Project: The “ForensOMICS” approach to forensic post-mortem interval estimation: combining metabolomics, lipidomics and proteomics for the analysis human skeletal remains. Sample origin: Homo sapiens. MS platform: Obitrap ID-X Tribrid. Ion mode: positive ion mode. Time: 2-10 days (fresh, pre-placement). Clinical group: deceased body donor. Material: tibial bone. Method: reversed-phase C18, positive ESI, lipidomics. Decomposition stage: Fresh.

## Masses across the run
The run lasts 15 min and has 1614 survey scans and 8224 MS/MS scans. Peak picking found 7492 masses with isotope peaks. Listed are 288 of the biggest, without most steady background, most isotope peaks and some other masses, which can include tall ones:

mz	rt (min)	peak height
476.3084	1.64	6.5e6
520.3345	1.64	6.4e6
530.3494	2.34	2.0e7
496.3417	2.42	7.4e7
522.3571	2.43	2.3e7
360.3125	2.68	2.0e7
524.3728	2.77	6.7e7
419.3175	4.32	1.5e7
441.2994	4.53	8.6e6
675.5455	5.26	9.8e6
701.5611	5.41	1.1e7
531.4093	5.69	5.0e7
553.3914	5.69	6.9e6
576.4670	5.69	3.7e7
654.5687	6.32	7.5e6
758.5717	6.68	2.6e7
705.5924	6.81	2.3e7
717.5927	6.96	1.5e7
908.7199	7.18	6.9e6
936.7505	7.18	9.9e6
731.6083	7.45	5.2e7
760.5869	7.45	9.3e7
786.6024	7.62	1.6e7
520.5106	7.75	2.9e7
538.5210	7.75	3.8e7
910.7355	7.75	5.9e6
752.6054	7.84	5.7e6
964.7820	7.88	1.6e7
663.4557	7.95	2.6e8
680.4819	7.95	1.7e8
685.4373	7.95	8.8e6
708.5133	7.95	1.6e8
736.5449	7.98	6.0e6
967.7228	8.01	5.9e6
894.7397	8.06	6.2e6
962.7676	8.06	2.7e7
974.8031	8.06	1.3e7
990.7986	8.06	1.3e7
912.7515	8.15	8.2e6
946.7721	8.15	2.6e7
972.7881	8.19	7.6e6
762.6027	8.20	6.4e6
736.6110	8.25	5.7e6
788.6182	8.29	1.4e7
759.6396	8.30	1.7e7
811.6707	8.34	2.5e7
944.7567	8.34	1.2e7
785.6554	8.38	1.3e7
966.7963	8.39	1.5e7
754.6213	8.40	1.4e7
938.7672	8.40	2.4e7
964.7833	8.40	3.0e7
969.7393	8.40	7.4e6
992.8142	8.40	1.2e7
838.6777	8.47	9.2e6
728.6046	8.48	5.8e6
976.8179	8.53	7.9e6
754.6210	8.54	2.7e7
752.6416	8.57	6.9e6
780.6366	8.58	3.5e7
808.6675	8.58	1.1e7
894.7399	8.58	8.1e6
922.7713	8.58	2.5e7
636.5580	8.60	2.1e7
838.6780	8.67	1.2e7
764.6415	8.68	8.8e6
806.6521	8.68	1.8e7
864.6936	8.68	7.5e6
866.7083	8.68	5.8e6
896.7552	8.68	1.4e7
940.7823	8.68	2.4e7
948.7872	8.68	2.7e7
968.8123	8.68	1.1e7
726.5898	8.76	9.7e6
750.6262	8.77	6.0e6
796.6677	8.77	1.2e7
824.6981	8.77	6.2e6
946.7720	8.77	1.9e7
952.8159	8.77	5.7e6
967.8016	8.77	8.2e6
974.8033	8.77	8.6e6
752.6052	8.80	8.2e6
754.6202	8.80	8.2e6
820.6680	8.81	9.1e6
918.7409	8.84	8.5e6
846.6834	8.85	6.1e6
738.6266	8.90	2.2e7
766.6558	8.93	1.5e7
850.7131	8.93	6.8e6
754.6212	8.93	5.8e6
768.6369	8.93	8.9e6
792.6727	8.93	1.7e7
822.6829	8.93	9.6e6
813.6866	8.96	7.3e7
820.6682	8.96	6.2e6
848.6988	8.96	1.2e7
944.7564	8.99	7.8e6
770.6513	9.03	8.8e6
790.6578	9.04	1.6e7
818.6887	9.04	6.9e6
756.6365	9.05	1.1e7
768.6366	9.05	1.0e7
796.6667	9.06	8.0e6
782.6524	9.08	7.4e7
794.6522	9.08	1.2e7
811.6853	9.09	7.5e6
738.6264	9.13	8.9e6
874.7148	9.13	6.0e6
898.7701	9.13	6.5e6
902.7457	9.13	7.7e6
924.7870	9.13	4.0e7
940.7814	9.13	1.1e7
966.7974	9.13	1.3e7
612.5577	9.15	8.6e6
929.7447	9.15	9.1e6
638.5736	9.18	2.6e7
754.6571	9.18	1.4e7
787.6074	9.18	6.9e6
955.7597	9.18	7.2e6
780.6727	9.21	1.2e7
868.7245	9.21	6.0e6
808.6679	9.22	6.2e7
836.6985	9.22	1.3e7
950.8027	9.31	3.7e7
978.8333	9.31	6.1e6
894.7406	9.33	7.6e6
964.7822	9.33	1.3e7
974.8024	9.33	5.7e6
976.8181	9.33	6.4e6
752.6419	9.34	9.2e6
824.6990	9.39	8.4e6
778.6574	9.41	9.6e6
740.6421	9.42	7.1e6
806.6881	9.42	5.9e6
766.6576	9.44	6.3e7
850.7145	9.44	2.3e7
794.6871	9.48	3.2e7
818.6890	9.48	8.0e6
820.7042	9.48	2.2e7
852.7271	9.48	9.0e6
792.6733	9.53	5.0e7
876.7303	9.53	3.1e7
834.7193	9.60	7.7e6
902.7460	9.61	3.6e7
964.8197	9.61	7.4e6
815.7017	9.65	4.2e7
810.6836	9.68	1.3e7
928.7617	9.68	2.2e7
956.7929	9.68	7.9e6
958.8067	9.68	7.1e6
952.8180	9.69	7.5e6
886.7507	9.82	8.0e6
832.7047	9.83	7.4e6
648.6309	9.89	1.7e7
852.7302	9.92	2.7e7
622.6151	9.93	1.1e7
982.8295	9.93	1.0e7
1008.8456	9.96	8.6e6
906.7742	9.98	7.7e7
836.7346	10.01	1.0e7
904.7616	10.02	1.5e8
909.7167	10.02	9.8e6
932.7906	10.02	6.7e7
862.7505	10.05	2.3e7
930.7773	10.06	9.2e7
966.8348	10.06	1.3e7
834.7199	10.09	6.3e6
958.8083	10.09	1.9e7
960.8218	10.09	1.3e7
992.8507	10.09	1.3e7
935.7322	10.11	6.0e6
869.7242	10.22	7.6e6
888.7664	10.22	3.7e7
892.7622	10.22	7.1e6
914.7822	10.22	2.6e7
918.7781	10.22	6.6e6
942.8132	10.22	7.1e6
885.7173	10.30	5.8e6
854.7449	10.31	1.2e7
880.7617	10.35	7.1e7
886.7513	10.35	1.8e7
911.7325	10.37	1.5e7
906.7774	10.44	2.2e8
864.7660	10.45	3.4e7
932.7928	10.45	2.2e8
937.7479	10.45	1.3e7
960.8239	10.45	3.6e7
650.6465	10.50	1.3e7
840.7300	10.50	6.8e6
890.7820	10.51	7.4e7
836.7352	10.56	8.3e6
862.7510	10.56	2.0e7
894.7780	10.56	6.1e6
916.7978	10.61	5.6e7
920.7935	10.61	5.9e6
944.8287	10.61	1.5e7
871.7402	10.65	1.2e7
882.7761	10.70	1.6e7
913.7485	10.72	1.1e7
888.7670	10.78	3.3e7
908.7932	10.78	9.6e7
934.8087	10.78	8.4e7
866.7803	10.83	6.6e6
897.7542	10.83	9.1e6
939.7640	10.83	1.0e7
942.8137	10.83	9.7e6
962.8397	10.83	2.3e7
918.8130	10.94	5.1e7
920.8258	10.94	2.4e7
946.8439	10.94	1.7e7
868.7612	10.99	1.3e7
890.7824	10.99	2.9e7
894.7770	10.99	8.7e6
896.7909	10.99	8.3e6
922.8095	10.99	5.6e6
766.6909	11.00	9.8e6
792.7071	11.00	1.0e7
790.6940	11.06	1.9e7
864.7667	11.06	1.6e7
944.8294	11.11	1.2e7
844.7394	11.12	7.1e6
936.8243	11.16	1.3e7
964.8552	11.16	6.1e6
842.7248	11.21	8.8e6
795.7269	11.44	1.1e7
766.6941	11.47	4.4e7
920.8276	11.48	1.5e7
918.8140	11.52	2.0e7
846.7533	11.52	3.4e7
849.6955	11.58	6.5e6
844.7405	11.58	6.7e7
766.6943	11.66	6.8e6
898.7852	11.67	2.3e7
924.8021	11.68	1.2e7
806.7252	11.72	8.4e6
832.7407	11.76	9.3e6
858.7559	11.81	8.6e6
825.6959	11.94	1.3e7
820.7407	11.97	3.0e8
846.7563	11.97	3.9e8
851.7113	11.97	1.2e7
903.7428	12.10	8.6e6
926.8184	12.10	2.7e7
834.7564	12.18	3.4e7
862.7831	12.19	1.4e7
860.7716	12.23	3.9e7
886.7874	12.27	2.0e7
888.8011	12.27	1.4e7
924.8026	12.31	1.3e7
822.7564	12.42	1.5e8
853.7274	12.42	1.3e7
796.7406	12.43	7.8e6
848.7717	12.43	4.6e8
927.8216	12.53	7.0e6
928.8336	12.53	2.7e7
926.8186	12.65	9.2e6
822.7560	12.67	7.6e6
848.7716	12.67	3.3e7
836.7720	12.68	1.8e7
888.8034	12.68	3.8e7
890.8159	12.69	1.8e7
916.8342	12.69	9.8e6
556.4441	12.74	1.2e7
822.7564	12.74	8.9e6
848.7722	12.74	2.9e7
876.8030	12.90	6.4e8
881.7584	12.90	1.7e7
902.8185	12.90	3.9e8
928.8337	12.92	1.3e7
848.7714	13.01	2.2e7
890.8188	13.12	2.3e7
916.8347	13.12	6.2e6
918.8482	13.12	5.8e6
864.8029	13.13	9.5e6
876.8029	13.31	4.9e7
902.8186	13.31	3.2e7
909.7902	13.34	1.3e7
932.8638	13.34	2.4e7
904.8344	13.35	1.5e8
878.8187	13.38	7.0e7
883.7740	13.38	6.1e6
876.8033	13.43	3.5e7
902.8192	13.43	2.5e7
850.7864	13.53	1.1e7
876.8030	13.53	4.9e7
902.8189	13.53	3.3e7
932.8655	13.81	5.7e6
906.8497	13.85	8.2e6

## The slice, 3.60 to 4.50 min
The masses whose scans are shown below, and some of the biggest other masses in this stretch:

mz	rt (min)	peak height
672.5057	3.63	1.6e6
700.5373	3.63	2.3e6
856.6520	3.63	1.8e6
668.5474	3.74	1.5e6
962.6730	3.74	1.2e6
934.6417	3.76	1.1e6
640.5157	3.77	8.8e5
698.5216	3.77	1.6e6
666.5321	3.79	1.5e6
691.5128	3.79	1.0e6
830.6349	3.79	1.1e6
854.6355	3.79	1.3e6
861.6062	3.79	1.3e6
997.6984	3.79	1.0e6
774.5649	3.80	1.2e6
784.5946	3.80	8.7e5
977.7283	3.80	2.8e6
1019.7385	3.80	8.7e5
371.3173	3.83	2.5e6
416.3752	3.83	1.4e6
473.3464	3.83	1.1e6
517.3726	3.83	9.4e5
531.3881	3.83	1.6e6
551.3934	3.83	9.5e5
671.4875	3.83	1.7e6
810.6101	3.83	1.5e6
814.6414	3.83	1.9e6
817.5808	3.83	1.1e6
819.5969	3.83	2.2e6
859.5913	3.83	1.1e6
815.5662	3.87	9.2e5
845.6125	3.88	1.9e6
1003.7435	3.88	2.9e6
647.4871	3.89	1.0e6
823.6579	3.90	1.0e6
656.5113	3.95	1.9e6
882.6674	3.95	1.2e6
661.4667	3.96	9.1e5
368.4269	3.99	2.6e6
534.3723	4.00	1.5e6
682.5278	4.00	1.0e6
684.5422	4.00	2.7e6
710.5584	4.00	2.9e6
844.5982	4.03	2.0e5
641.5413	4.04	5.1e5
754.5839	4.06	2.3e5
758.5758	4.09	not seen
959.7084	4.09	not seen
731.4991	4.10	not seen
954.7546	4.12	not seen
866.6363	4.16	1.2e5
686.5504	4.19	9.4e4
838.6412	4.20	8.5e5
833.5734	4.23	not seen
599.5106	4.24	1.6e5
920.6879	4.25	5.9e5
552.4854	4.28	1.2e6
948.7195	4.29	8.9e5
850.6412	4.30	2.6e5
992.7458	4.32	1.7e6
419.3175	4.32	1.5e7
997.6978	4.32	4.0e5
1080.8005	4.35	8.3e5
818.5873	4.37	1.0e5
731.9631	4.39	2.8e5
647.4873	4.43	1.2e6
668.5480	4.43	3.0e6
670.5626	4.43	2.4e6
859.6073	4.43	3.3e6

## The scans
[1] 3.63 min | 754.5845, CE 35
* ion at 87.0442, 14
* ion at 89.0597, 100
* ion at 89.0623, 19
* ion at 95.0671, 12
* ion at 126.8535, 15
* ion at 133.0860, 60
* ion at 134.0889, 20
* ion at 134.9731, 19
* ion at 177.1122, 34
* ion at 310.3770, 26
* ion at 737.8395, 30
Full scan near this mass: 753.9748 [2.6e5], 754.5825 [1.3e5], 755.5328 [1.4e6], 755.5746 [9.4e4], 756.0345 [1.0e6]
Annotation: Tentative composition C43H80NO9+. (p = 0.50) The spectrum may be mixed.
Fragment ions: 87.0442: C4H7O2+

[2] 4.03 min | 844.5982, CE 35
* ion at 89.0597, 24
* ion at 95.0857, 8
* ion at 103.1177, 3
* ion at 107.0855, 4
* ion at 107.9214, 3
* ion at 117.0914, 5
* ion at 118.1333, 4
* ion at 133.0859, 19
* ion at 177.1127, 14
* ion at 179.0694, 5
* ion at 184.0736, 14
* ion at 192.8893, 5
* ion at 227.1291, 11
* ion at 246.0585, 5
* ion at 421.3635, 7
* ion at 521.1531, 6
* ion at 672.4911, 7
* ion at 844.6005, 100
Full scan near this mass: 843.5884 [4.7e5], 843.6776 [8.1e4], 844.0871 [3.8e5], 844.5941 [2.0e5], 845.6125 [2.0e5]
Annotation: By mass alone: 118.1333 C5H16N3+, 117.0914 C6H13O2+, 107.0855 C8H11+, 95.0857 C7H11+, 89.0597 C4H9O2+. No formula scored well. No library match. The spectrum may be mixed.

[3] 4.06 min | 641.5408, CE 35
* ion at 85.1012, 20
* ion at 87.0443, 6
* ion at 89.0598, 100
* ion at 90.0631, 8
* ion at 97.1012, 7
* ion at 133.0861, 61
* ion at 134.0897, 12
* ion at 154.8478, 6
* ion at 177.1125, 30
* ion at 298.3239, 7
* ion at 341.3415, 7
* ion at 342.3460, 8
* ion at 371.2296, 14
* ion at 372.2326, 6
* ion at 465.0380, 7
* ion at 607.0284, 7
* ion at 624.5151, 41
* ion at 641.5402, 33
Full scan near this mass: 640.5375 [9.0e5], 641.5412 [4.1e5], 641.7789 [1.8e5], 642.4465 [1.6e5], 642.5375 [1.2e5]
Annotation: Tentative composition C34H74NO9+. The selected precursor is its M+1 isotope peak. (p = 0.71)

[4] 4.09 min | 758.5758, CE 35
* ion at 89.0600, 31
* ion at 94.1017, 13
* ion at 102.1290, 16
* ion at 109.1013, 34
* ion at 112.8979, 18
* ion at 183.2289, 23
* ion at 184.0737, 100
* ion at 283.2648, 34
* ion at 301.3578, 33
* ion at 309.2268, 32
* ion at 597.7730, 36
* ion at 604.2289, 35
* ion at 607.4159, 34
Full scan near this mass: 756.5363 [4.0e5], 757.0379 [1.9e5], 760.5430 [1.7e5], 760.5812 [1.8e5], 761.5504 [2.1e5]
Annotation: By mass alone: 109.1013 C8H13+, 89.0600 C4H9O2+. No formula scored well. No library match.

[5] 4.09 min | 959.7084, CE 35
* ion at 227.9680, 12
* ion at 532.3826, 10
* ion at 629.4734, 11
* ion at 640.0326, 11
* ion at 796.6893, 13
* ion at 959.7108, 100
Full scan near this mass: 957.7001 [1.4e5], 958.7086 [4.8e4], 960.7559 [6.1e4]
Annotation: Tentative composition C62H96NaO6+. This ion alone may not settle the call.

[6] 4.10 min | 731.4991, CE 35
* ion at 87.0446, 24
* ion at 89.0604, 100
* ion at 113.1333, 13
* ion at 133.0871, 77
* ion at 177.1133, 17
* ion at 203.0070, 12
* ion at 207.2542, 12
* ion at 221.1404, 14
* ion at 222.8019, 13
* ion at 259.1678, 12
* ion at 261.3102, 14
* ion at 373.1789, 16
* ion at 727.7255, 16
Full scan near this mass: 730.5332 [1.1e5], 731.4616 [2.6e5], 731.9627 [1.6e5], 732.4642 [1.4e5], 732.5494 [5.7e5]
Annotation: By mass alone: 89.0604 C4H9O2+, 87.0446 C4H7O2+. No formula scored well. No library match.

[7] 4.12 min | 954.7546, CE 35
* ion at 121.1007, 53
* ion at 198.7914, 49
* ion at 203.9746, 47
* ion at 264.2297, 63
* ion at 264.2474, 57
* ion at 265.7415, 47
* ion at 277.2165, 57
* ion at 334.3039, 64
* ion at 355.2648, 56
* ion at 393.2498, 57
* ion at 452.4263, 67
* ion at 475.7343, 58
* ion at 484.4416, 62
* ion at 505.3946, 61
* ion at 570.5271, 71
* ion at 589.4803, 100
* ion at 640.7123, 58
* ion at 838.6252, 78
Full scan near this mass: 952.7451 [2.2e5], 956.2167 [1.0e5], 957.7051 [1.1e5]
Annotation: Tentative composition C62H100NO6+. This scan alone may not settle the call.

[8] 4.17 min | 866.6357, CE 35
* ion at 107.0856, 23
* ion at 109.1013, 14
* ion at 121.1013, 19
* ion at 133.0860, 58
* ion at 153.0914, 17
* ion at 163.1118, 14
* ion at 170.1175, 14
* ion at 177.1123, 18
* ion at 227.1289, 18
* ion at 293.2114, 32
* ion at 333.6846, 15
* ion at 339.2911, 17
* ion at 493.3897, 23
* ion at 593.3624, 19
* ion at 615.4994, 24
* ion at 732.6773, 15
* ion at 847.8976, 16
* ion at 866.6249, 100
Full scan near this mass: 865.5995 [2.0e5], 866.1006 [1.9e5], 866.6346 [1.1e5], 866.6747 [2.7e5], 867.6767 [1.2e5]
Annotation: By mass alone: 170.1175 C9H16NO2+, 163.1118 C11H15O+, 153.0914 C9H13O2+, 121.1013 C9H13+, 109.1013 C8H13+, 107.0856 C8H11+. No formula scored well. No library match. The spectrum may be mixed.

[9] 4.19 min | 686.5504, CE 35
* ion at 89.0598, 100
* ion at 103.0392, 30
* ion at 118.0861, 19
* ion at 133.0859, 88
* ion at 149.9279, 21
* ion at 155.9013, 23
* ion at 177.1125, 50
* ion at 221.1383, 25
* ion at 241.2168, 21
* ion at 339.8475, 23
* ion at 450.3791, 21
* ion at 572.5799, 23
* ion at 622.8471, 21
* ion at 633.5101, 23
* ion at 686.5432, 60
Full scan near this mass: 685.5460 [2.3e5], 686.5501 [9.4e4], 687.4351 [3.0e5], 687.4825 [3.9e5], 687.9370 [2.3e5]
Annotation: By mass alone: 118.0861 C5H12NO2+, 103.0392 C4H7O3+, 89.0598 C4H9O2+. No formula scored well. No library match. The spectrum may be mixed.

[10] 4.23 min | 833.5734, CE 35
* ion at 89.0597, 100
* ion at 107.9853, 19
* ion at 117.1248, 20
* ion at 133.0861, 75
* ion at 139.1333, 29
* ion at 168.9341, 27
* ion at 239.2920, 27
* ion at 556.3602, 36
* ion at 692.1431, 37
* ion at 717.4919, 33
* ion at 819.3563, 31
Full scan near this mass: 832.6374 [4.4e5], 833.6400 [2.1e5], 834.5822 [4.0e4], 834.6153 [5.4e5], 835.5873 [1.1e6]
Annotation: By mass alone: 89.0597 C4H9O2+. No formula scored well. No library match.

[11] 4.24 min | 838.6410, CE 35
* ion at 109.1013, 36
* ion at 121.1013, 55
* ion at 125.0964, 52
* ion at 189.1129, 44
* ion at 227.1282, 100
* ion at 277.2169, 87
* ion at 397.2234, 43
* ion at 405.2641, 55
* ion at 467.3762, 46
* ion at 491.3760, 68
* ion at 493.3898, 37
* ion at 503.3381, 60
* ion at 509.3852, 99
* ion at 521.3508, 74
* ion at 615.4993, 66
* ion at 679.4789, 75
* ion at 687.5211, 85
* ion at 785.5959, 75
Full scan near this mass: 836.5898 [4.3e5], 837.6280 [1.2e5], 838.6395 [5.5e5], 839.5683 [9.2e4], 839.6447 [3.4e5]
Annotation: By mass alone: 125.0964 C8H13O+, 121.1013 C9H13+, 109.1013 C8H13+. No formula scored well. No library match.

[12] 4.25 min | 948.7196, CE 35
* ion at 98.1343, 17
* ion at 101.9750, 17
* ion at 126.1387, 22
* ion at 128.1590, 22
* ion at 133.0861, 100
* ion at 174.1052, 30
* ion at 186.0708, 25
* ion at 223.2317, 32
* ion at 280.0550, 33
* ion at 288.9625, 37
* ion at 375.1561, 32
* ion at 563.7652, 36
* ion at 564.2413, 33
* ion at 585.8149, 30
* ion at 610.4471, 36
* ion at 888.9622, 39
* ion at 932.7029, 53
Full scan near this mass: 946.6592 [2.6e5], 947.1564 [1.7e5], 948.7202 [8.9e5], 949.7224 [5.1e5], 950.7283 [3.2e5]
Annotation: Tentative composition C48H102NO16+. This scan alone may not settle the call.

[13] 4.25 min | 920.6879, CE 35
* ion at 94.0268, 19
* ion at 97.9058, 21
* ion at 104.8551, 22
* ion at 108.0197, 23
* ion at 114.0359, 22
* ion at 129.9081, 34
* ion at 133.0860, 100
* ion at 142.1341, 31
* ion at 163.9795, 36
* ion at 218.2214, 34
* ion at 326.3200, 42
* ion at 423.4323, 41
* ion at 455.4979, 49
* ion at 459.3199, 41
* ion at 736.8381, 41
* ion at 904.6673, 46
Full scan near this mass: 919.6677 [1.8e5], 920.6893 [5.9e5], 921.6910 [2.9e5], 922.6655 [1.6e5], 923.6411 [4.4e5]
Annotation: By mass alone: 142.1341 C7H16N3+. No formula scored well. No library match.

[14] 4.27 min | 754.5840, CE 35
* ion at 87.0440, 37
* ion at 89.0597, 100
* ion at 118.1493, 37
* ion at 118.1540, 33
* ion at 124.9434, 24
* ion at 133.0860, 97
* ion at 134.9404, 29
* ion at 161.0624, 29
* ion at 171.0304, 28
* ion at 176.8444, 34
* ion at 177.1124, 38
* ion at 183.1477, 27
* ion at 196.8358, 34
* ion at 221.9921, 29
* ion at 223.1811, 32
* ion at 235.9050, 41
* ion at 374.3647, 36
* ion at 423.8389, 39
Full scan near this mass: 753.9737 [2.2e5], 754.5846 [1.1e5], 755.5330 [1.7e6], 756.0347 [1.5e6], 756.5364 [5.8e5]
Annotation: By mass alone: 89.0597 C4H9O2+, 87.0440 C4H7O2+. No formula scored well. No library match. The spectrum may be mixed.

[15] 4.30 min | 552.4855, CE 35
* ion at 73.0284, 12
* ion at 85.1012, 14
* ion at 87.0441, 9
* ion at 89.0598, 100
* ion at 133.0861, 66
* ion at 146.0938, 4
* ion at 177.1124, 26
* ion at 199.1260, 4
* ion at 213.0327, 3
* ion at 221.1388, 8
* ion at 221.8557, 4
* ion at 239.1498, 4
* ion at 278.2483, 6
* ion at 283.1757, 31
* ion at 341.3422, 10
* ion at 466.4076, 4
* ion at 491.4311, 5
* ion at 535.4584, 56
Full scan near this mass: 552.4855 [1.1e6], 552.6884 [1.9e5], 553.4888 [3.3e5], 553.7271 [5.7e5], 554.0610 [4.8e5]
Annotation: [M+NH4]+ of C30H62O7; a weak lead is CCCCCCCCCCCCCCCCCCOCCOCCOCCOCCOCCOCCO or something close to it. (p = 0.69).
Fragment ions: 73.0284: C3H5O2+; 85.1012: C6H13+; 87.0441: C4H7O2+; 278.2483: C18H32NO+; 283.1757: C12H27O7+; 491.4311: C28H59O6+ (loss of C2H7NO); 535.4584: C30H63O7+ (loss of NH3)

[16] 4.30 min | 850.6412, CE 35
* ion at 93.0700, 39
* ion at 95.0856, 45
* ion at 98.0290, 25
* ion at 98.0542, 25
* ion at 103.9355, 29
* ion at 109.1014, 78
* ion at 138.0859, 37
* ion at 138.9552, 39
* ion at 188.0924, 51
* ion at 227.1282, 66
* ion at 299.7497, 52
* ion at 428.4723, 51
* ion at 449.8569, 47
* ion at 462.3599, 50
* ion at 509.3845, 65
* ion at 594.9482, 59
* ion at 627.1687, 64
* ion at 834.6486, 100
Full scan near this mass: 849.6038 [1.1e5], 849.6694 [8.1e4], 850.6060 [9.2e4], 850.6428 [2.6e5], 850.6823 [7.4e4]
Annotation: By mass alone: 109.1014 C8H13+, 95.0856 C7H11+, 93.0700 C7H9+. No formula scored well. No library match.

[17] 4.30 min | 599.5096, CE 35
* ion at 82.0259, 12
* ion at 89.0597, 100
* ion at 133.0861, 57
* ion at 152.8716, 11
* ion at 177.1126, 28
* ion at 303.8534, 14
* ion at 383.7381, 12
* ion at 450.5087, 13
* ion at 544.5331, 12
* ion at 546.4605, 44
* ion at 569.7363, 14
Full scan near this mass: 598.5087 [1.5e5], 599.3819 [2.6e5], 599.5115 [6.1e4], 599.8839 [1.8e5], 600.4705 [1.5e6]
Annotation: By mass alone: 89.0597 C4H9O2+. No formula scored well. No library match. The spectrum may be mixed.

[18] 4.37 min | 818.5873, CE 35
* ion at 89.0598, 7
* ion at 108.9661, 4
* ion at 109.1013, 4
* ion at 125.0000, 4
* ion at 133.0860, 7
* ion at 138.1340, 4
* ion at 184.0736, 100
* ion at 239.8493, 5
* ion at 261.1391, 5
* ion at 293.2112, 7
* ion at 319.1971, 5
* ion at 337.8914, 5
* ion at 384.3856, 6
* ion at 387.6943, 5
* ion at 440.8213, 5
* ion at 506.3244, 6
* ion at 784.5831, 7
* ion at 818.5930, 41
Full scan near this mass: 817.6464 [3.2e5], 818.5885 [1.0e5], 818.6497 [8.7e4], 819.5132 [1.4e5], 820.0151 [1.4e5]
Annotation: By mass alone: 89.0598 C4H9O2+. No formula scored well. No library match.

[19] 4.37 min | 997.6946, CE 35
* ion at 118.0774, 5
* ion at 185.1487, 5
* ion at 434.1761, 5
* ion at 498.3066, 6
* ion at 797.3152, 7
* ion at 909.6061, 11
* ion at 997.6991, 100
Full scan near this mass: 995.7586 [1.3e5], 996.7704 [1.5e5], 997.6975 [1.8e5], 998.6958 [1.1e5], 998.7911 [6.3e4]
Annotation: Tentative composition C57H98NaO12+. This ion alone may not settle the call. (p = 0.68).
Fragment ions: 118.0774: C9H10+•; 909.6061: C52H86NaO11+ (loss of C5H12O); 997.6991: C57H98NaO12+ (precursor)

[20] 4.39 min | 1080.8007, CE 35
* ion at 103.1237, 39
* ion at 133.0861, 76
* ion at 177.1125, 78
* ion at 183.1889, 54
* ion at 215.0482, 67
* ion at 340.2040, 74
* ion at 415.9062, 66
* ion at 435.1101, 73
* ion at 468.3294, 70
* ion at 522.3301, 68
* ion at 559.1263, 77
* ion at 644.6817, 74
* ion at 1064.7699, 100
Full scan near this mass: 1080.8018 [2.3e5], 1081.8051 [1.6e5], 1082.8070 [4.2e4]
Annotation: Tentative composition C54H114NO19+. This spectrum alone may not be enough to confirm it.

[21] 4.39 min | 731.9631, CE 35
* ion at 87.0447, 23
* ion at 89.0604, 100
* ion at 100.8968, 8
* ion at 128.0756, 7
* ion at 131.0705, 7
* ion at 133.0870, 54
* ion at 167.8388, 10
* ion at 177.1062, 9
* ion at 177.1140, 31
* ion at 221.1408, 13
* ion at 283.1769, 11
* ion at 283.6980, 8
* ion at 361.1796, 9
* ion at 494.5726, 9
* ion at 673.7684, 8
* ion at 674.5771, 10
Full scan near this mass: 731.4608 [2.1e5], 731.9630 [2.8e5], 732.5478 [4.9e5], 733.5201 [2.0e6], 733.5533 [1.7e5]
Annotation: By mass alone: 131.0705 C6H11O3+, 89.0604 C4H9O2+, 87.0447 C4H7O2+. No formula scored well. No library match. The spectrum may be mixed.

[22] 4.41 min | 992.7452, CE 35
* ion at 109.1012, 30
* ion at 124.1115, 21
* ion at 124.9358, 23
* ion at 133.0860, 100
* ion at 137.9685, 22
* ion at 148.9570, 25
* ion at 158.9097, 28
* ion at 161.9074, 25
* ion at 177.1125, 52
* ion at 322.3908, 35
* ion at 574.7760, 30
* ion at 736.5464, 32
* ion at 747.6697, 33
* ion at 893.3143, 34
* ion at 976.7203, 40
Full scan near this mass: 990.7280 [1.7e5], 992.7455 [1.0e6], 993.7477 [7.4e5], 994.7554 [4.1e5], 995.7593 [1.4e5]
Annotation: Tentative composition C57H102NO12+. This scan alone may not settle the call. (p = 0.71).
Fragment ions: 109.1012: C8H13+; 736.5464: C43H76O9+•; 747.6697: C44H91O8+; 976.7203: C57H100O12+•

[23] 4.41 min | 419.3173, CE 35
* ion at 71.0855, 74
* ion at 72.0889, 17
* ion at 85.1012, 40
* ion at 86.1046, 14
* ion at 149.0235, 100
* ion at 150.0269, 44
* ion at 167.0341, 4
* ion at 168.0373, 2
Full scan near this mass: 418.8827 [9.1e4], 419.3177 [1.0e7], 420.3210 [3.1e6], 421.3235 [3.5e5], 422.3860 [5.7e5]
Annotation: Ion C26H43O4+, likely [M+H]+ of C26H42O4; structure open. (p = 0.97). Likely class: Benzene and substituted derivatives.
Fragment ions: 71.0855: C5H11+; 85.1012: C6H13+; 149.0235: C8H5O3+

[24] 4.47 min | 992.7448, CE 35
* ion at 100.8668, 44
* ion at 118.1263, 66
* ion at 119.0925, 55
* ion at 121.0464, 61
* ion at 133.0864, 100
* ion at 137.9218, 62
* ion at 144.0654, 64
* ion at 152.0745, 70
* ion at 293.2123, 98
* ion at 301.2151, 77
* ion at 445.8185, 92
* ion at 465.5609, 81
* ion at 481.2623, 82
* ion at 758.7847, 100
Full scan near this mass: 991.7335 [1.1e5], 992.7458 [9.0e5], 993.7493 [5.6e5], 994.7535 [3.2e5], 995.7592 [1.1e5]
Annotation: Tentative composition C57H102NO12+. This scan alone may not settle the call.

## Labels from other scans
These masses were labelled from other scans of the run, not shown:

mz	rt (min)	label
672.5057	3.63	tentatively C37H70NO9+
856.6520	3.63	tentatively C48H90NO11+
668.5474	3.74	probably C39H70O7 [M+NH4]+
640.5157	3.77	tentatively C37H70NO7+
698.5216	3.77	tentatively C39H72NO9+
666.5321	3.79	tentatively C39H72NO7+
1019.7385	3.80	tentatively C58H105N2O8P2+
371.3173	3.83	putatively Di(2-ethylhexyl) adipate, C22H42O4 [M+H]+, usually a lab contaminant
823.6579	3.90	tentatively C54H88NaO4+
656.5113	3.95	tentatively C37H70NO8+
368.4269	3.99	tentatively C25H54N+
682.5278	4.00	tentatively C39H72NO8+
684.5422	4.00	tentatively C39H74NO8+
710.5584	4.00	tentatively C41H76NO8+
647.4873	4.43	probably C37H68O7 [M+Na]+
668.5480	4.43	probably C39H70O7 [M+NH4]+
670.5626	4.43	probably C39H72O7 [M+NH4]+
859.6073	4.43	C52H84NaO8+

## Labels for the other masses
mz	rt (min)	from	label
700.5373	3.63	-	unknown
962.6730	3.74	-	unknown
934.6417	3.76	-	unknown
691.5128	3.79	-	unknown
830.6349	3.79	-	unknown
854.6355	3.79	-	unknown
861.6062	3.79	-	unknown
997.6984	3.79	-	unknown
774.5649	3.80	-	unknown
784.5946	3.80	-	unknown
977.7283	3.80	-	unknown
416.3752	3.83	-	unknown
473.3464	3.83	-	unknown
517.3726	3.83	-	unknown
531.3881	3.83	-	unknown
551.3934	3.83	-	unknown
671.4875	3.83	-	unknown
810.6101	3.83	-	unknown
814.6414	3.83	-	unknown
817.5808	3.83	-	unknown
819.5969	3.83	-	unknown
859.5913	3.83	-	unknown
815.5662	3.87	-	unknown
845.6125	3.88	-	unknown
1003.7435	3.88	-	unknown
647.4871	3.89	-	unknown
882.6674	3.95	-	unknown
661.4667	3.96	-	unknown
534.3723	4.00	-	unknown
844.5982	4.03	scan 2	unknown
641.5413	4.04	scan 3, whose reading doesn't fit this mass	unknown
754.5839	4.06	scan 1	tentatively C43H80NO9+ (the spectrum may be mixed)
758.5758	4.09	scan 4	unknown
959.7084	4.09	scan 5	tentatively C62H96NaO6+ (not in the survey scan, so doubtful)
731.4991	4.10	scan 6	unknown
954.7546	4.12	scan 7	tentatively C62H100NO6+ (not in the survey scan, so doubtful)
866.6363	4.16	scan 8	unknown
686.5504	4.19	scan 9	unknown
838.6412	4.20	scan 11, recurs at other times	unknown (perhaps background, or a peak's tail)
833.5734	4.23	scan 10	unknown
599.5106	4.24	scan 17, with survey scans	probably an isotope peak of 598.5078
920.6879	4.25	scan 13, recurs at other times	unknown (perhaps background, or a peak's tail)
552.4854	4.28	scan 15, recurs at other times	tentatively CCCCCCCCCCCCCCCCCCOCCOCCOCCOCCOCCOCCO or an isomer, C30H62O7 [M+NH4]+, usually a lab contaminant (perhaps background, or a peak's tail)
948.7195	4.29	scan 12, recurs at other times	tentatively C48H102NO16+ (perhaps background, or a peak's tail)
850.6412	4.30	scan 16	unknown
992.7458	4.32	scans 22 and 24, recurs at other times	tentatively C57H102NO12+ (perhaps background, or a peak's tail)
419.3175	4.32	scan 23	probably C26H42O4 [M+H]+
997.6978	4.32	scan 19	tentatively C57H98NaO12+
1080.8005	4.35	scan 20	tentatively C54H114NO19+
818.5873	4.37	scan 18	unknown
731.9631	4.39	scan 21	unknown